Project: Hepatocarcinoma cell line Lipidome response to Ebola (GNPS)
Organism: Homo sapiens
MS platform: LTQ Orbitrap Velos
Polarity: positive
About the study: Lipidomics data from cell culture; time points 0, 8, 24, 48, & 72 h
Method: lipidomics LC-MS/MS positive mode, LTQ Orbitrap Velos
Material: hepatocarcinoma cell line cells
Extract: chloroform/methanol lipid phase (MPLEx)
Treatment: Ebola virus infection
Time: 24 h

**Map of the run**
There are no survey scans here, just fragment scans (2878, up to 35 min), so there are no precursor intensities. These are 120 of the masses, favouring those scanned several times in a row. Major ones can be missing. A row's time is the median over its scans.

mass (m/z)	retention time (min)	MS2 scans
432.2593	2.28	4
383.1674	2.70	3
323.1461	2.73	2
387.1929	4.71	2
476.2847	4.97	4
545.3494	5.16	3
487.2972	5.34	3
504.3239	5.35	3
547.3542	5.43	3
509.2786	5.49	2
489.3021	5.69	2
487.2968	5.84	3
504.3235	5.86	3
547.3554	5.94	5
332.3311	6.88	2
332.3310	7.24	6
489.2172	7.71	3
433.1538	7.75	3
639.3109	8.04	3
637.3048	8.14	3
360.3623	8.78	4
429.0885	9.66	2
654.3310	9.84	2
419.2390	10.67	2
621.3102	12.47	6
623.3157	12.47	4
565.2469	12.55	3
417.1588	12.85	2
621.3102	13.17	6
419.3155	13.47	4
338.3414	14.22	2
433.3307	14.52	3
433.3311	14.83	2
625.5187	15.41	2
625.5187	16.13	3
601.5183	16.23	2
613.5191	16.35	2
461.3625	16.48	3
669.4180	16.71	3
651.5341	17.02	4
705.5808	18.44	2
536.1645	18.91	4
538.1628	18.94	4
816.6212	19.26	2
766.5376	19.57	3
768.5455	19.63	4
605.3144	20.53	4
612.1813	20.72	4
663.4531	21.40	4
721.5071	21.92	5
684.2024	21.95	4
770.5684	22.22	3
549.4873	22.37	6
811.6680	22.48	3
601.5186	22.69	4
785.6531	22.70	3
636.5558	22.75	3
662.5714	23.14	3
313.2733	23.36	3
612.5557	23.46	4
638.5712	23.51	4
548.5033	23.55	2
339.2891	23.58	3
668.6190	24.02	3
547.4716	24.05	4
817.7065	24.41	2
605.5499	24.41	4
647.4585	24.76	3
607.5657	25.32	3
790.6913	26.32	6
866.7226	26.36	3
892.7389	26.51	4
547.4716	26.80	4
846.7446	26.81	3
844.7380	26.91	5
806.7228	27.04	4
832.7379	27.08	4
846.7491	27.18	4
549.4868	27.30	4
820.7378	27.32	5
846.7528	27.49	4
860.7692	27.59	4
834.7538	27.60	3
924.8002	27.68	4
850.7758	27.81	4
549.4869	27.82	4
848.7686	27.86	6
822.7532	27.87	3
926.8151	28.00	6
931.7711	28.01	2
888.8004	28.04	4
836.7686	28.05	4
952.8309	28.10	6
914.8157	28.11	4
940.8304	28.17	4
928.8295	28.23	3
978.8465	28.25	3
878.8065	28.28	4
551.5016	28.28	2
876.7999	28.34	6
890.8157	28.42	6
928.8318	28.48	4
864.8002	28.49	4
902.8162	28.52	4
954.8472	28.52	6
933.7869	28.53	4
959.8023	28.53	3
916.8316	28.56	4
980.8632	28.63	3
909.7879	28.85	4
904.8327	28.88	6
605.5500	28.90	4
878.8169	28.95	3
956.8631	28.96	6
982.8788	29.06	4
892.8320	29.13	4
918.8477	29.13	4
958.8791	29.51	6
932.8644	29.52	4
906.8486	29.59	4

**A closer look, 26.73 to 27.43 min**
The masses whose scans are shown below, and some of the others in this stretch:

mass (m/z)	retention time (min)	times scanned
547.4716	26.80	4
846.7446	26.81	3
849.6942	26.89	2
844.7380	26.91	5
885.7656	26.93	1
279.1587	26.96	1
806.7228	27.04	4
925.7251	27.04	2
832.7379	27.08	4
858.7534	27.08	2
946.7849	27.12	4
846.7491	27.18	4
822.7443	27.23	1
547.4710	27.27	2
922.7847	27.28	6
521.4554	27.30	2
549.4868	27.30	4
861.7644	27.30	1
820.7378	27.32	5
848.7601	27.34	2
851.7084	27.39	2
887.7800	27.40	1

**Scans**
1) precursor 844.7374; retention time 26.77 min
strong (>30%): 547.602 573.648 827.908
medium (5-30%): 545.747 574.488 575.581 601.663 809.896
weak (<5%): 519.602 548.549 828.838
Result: Ion formula probably C53H98NO6+.

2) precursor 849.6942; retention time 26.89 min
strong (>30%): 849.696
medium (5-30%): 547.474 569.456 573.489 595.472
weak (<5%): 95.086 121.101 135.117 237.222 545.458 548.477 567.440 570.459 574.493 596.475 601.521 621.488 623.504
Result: Ion formula probably C53H94NaO6+.
Annotated peaks: 95.086 C7H11+ | 121.101 C9H13+ | 135.117 C10H15+ | 237.222 C16H29O+ | 545.458 C35H61O4+ | 547.474 C35H63O4+ | 573.489 C37H65O4+ | 601.521 C39H69O4+ | 621.488 C39H66NaO4+ | 849.696 C53H94NaO6+ (precursor)

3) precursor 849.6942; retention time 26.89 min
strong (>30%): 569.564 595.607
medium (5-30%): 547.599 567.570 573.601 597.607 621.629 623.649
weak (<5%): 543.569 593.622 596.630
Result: Ion formula probably C53H94NaO6+. This scan alone may not settle the call.

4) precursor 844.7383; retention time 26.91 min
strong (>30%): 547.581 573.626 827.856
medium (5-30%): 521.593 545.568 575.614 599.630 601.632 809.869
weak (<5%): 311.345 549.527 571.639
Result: Ion formula probably C53H98NO6+.

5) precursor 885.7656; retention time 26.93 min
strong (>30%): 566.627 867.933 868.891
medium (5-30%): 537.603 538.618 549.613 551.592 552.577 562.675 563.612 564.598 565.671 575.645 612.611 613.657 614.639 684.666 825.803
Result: Ion formula probably C55H101N2O6+. Another ion of the same compound would help confirm this.

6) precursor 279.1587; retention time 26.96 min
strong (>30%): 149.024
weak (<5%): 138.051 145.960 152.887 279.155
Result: C16H23O4+; most likely C16H22O4 as [M+H]+. No structure assigned. (p = 0.79). Class: Benzene and substituted derivatives.
Ranked candidates for C16H22O4 [M+H]+: Dibutyl phthalate, CCCCOC(=O)c1ccccc1C(=O)OCCCC, p=0.27 | Diisobutyl phthalate, CC(C)COC(=O)c1ccccc1C(=O)OCC(C)C, p=0.07 | Octyl hydrogen phthalate, CCCCCCCCOC(=O)c1ccccc1C(=O)O, p=0.07 | other, p=0.59
Annotated peaks: 149.024 C8H5O3+

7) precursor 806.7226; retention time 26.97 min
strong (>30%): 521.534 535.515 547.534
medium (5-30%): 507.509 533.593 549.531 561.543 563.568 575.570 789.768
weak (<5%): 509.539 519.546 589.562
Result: Composition C50H96NO6+; not identified further. This scan alone may not settle the call.

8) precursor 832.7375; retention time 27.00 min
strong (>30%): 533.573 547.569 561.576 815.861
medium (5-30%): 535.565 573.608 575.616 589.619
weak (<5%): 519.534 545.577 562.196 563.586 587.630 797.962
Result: Ion formula probably C52H98NO6+.

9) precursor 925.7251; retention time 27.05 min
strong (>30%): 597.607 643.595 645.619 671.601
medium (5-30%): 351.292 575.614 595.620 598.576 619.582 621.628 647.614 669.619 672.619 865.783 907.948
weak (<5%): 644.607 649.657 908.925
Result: Composition C59H98NaO6+; not identified further. This scan alone may not settle the call.

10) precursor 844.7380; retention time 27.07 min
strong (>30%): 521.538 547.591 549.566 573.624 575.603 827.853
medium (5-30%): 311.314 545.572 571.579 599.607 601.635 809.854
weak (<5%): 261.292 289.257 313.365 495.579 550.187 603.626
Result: Ion formula probably C53H98NO6+.

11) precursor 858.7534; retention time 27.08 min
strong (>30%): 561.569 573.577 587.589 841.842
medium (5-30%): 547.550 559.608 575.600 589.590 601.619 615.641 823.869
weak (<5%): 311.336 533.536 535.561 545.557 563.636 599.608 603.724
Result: Ion formula probably C54H100NO6+.

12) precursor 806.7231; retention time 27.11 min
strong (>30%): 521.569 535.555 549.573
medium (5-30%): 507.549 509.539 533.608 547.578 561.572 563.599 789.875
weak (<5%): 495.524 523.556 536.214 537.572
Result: Ion formula probably C50H96NO6+. This scan alone may not settle the call.

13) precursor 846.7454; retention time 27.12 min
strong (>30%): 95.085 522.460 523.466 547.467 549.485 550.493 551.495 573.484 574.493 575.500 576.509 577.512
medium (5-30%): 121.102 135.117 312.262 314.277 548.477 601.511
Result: Ion formula probably C53H98NO6+. What was isolated is the M+2 isotope of that ion.

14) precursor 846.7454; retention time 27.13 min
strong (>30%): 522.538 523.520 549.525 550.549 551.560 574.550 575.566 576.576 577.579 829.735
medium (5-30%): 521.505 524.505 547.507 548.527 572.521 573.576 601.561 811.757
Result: Ion formula probably C53H98NO6+. What was isolated is the M+2 isotope of that ion.

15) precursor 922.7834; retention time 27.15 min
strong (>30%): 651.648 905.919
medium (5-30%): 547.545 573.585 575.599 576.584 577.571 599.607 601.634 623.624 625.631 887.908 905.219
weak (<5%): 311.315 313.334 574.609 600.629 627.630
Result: Ion formula probably C59H104NO6+.

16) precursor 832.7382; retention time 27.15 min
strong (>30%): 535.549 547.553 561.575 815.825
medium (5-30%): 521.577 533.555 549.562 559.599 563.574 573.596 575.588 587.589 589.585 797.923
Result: Ion formula probably C52H98NO6+.

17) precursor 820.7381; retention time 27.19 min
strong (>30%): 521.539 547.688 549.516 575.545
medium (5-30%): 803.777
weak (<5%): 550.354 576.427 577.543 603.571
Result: Ion formula probably C51H98NO6+. This scan alone may not settle the call.

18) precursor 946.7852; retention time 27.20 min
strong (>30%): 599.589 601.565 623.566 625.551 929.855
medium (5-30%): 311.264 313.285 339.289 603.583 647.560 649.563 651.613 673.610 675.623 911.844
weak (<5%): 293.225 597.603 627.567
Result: Ion formula probably C61H104NO6+. (p = 0.80). Class: Glycerolipids.
Annotated peaks: 339.289 C21H39O3+ | 623.566 C42H73NO2+• | 647.560 C41H75O5+ | 649.563 C40H75NO5+•

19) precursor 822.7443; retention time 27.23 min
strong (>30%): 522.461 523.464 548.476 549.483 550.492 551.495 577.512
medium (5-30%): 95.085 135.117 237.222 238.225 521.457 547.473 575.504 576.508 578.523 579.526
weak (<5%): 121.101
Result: Ion formula probably C51H98NO6+. What was isolated is the M+2 isotope of that ion.

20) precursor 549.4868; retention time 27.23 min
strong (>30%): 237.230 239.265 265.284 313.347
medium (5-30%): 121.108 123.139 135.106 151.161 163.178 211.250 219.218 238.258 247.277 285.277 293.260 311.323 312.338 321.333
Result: Composition C35H65O4+; not identified further. This scan alone may not settle the call. Much of the strong signal is not assigned to this ion.

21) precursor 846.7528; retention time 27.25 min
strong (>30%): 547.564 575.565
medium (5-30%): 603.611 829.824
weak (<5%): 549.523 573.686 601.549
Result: Ion formula probably C53H100NO6+. This scan alone may not settle the call. (p = 0.70)

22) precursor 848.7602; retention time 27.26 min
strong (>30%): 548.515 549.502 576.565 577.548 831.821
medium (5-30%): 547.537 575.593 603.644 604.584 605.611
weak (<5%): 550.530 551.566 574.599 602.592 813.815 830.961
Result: Ion formula probably C53H100NO6+. What was isolated is the M+2 isotope of that ion.

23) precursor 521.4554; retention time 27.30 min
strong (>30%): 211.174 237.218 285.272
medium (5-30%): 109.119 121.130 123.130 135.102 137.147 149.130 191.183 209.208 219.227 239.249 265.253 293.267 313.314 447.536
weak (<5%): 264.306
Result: Ion formula probably C33H61O4+. This scan alone may not settle the call. Much of the strong signal is not assigned to this ion.

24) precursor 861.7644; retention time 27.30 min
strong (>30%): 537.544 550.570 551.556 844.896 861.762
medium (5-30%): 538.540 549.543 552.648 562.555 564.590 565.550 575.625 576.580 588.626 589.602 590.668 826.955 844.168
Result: Composition C53H101N2O6+; not identified further. Another ion of the same compound would help confirm this.

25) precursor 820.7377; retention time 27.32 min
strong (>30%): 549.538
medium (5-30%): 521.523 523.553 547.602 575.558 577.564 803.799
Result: Ion formula probably C51H98NO6+. This scan alone may not settle the call.

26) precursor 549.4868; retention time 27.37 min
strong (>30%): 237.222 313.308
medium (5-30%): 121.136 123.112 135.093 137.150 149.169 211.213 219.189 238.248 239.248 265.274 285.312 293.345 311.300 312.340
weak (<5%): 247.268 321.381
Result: Composition C35H65O4+; not identified further. This scan alone may not settle the call.

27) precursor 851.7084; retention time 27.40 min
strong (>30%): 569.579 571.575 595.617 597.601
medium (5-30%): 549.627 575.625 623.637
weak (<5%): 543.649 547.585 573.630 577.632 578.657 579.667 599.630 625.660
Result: Composition C53H96NaO6+; not identified further. This scan alone may not settle the call.

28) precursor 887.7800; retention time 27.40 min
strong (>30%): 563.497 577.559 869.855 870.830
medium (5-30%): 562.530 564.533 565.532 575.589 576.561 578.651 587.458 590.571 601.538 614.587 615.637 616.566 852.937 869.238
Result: Ion formula probably C55H103N2O6+. Another ion of the same compound would help confirm this.

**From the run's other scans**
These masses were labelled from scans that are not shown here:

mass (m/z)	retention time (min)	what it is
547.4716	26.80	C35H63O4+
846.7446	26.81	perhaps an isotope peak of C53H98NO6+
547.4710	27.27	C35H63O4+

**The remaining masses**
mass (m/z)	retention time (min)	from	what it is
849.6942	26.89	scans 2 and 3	tentatively C53H94NaO6+
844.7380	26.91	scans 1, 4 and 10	tentatively C53H98NO6+
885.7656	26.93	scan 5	tentatively C55H101N2O6+
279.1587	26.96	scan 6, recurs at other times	probably C16H22O4 [M+H]+ (perhaps background, or a peak's tail)
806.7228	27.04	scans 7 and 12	probably C50H96NO6+
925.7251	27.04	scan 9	probably C59H98NaO6+
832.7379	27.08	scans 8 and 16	tentatively C52H98NO6+
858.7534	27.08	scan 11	tentatively C54H100NO6+
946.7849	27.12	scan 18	tentatively C61H104NO6+
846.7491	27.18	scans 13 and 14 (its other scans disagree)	perhaps an isotope peak of C53H98NO6+
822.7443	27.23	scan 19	perhaps an isotope peak of C51H98NO6+
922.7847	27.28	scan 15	tentatively C59H104NO6+
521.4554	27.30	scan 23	tentatively C33H61O4+ (the spectrum may be mixed)
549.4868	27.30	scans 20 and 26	probably C35H65O4+ (the spectrum may be mixed)
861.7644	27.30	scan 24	probably C53H101N2O6+
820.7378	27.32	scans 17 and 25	tentatively C51H98NO6+
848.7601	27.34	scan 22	perhaps an isotope peak of C53H100NO6+
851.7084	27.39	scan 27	probably C53H96NaO6+
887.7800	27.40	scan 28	tentatively C55H103N2O6+